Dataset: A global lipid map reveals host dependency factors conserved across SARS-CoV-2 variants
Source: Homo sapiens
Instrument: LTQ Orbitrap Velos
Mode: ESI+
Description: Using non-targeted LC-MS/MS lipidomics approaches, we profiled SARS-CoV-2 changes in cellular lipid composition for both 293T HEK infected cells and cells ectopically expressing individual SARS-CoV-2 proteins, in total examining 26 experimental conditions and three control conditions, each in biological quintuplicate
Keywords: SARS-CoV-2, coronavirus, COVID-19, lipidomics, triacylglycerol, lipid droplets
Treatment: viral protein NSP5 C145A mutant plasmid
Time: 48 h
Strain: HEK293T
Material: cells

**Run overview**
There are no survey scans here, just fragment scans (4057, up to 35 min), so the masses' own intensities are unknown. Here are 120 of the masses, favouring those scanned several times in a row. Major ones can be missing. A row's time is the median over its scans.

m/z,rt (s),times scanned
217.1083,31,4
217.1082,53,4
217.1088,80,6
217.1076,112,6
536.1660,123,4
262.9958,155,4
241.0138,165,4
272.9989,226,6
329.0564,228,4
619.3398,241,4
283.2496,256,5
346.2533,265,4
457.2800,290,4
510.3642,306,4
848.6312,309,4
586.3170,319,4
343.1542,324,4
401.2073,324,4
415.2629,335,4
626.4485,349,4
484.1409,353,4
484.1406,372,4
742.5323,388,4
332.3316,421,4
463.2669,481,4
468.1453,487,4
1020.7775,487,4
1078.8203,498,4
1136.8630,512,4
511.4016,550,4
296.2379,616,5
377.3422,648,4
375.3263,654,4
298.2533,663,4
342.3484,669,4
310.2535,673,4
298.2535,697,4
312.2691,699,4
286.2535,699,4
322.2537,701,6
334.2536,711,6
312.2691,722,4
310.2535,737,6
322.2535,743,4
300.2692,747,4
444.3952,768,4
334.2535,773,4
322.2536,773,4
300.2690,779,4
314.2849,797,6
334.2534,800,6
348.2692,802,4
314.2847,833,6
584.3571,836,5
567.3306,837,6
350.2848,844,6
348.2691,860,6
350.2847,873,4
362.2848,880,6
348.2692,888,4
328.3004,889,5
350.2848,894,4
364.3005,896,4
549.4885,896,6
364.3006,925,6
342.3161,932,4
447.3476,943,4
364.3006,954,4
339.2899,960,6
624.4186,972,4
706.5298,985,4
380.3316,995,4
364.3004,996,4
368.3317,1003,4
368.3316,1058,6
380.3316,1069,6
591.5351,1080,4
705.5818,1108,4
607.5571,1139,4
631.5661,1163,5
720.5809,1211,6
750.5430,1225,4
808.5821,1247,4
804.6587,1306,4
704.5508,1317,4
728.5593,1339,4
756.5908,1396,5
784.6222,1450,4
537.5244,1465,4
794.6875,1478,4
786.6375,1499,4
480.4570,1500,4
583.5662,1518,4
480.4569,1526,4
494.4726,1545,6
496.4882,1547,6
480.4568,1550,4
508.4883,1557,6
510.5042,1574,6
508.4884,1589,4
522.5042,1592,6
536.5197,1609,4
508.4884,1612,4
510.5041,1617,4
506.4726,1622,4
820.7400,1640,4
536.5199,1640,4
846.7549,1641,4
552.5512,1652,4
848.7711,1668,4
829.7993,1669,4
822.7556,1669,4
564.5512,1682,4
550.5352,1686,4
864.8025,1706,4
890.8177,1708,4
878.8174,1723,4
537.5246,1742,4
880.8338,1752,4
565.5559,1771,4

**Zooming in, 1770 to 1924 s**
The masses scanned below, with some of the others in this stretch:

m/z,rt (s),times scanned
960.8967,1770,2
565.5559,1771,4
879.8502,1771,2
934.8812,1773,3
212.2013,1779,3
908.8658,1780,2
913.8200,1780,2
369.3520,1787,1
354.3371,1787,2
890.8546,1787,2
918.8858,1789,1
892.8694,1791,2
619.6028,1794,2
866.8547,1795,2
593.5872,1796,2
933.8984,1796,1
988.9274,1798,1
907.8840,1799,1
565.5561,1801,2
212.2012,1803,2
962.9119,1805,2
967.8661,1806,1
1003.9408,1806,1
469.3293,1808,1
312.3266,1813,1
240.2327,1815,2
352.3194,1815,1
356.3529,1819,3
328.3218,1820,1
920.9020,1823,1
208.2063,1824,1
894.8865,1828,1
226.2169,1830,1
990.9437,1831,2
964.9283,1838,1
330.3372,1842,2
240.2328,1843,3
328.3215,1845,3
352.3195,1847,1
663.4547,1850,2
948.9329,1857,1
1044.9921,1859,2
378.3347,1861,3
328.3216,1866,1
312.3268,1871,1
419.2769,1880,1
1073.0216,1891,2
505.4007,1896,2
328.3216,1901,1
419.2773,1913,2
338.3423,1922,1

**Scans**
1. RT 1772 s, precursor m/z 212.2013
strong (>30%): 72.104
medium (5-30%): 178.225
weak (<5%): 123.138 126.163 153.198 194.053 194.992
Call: Tentative composition C13H26NO+. Much of the strong signal is not assigned to this ion.

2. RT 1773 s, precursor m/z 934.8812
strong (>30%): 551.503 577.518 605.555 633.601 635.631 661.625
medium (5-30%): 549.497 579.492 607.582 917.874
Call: The ion is C59H116NO6+.

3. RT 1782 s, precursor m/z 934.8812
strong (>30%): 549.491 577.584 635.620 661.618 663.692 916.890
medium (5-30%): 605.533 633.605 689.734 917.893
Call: The ion is C59H116NO6+. Likely class: Glycerolipids.
Fragment ions: 549.491 C35H65O4+

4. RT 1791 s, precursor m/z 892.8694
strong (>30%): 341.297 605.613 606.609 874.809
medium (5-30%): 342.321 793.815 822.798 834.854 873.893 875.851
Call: Tentative composition C57H114NO5+.

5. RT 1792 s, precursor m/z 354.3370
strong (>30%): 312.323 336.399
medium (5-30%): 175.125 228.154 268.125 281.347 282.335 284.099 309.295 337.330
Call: Tentative composition C22H44NO2+. Much of the strong signal is not assigned to this ion.

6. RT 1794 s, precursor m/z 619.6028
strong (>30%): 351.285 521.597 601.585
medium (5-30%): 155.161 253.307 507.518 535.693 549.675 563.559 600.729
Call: Likely inorganic or metal-containing ion.

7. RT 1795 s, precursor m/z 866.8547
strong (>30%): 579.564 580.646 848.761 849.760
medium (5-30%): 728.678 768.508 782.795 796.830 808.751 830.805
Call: Tentative composition C55H112NO5+. This scan alone may not settle the call.

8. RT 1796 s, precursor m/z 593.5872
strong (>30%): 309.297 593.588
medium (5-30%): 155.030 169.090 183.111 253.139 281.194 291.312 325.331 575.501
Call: Tentative composition C39H77O3+. This scan alone may not settle the call.

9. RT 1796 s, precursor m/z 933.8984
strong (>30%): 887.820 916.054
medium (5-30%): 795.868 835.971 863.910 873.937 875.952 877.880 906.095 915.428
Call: Tentative composition C59H117N2O5+. This ion alone may not settle the call.

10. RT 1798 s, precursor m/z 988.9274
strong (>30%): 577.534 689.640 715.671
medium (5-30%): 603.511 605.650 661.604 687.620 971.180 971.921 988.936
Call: The ion is C63H122NO6+.

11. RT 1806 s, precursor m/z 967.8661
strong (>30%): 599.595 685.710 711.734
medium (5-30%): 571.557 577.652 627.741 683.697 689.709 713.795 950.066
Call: Tentative composition C61H116NaO6+. This ion alone may not settle the call.

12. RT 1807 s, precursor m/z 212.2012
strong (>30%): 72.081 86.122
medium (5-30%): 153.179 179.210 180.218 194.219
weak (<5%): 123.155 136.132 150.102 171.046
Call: Tentative composition C13H26NO+. This scan alone may not settle the call. Much of the strong signal is not assigned to this ion.

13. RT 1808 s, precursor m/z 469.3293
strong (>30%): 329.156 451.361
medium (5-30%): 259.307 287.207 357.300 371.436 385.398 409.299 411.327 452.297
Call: Tentative composition C28H46NaO4+. This scan alone may not settle the call. Much of the strong signal is not assigned to this ion.

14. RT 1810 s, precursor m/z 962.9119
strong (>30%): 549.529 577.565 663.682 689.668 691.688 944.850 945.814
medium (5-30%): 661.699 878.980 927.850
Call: Tentative composition C61H120NO6+.

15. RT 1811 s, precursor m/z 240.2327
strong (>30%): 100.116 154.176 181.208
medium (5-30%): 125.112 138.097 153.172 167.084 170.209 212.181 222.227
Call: Tentative composition C15H30NO+. This scan alone may not settle the call. Much of the strong signal is not assigned to this ion.

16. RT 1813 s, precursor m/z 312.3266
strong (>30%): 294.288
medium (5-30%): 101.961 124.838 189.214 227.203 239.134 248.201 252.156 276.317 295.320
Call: Tentative composition C20H42NO+. This scan alone may not settle the call. Much of the strong signal is not assigned to this ion.

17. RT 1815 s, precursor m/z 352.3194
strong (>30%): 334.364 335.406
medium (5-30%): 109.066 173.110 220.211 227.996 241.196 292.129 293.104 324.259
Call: Tentative composition C20H43NNaO2+. This ion alone may not settle the call. Much of the strong signal is not assigned to this ion.

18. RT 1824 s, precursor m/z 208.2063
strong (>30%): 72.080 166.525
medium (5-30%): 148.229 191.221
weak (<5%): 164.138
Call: Tentative composition C14H26N+. Much of the strong signal is not assigned to this ion.

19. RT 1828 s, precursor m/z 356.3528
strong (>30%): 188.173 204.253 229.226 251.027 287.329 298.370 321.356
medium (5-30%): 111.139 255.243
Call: The ion is C22H46NO2+. Much of the strong signal is not assigned to this ion.

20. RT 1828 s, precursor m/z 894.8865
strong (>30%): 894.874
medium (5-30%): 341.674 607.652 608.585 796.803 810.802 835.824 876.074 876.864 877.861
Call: Tentative composition C57H116NO5+. This scan alone may not settle the call.

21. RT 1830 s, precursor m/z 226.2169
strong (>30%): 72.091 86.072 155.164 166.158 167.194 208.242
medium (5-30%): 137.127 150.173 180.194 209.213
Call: Tentative composition C14H28NO+. This scan alone may not settle the call. Much of the strong signal is not assigned to this ion.

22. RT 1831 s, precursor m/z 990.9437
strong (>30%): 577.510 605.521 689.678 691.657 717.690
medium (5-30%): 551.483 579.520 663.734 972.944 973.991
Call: Tentative composition C63H124NO6+. This scan alone may not settle the call.

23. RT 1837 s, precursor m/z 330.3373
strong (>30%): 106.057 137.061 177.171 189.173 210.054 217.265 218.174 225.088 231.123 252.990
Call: Tentative composition C20H44NO2+. Much of the strong signal is not assigned to this ion.

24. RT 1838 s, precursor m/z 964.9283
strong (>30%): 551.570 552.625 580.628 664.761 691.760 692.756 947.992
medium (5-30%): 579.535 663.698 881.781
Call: The ion is C61H122NO6+.

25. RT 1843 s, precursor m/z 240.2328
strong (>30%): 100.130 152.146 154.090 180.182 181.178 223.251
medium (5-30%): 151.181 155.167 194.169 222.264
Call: Tentative composition C15H30NO+. This scan alone may not settle the call. Much of the strong signal is not assigned to this ion.

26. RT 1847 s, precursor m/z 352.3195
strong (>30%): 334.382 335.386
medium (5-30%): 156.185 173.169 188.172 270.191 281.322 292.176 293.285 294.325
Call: Tentative composition C20H43NNaO2+. This ion alone may not settle the call. Much of the strong signal is not assigned to this ion.

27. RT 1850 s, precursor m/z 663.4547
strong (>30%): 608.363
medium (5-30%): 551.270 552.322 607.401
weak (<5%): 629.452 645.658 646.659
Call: The ion is C42H64O4P+. This scan alone may not settle the call. Much of the strong signal is not assigned to this ion.

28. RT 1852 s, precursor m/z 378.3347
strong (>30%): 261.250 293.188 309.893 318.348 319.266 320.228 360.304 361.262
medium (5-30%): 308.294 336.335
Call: Tentative composition C22H45NNaO2+. This ion alone may not settle the call. Much of the strong signal is not assigned to this ion.

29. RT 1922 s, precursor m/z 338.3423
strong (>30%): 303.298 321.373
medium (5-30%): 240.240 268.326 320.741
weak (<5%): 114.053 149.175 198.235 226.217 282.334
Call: Tentative composition C22H44NO+. This ion alone may not settle the call. Much of the strong signal is not assigned to this ion.

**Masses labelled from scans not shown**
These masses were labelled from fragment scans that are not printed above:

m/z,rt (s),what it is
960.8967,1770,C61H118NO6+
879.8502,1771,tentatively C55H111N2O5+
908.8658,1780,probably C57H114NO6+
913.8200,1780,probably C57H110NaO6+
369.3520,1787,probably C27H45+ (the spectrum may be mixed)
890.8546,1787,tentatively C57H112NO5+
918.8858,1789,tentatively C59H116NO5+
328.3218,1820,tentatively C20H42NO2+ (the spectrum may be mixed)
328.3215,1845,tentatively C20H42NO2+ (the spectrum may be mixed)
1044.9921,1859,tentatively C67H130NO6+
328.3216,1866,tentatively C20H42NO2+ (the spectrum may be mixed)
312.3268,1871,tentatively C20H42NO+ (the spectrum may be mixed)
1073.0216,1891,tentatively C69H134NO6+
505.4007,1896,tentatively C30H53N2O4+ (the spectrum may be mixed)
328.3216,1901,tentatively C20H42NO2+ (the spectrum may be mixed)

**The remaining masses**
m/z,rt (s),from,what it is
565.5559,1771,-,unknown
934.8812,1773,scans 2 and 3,probably C59H116NO6+
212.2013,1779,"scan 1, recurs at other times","tentatively C13H26NO+ (the spectrum may be mixed) (perhaps background, or a peak's tail)"
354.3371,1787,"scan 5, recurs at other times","tentatively C22H44NO2+ (the spectrum may be mixed) (perhaps background, or a peak's tail)"
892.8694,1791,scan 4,tentatively C57H114NO5+
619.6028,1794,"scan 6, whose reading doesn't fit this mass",unknown
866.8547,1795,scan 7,tentatively C55H112NO5+
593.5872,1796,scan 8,tentatively C39H77O3+
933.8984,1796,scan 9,tentatively C59H117N2O5+
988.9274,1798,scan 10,probably C63H122NO6+
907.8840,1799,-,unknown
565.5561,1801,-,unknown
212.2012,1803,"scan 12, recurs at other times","tentatively C13H26NO+ (the spectrum may be mixed) (perhaps background, or a peak's tail)"
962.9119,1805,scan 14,tentatively C61H120NO6+
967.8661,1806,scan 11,tentatively C61H116NaO6+
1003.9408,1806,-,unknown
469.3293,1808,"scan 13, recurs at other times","tentatively C28H46NaO4+ (the spectrum may be mixed) (perhaps background, or a peak's tail)"
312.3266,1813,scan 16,tentatively C20H42NO+ (the spectrum may be mixed)
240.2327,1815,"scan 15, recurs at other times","tentatively C15H30NO+ (the spectrum may be mixed) (perhaps background, or a peak's tail)"
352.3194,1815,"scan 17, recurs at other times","tentatively C20H43NNaO2+ (the spectrum may be mixed) (perhaps background, or a peak's tail)"
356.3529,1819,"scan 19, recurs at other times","probably C22H46NO2+ (the spectrum may be mixed) (perhaps background, or a peak's tail)"
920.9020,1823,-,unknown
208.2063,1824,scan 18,tentatively C14H26N+ (the spectrum may be mixed)
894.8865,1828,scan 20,tentatively C57H116NO5+
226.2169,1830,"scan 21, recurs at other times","tentatively C14H28NO+ (the spectrum may be mixed) (perhaps background, or a peak's tail)"
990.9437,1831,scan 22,tentatively C63H124NO6+
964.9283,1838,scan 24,probably C61H122NO6+
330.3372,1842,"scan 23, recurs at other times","tentatively C20H44NO2+ (the spectrum may be mixed) (perhaps background, or a peak's tail)"
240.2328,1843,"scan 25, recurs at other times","tentatively C15H30NO+ (the spectrum may be mixed) (perhaps background, or a peak's tail)"
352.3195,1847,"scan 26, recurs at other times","tentatively C20H43NNaO2+ (the spectrum may be mixed) (perhaps background, or a peak's tail)"
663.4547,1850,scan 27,probably C42H64O4P+ (the spectrum may be mixed)
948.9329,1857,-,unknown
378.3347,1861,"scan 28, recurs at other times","tentatively C22H45NNaO2+ (the spectrum may be mixed) (perhaps background, or a peak's tail)"
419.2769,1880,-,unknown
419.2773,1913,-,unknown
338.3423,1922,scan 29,tentatively C22H44NO+ (the spectrum may be mixed)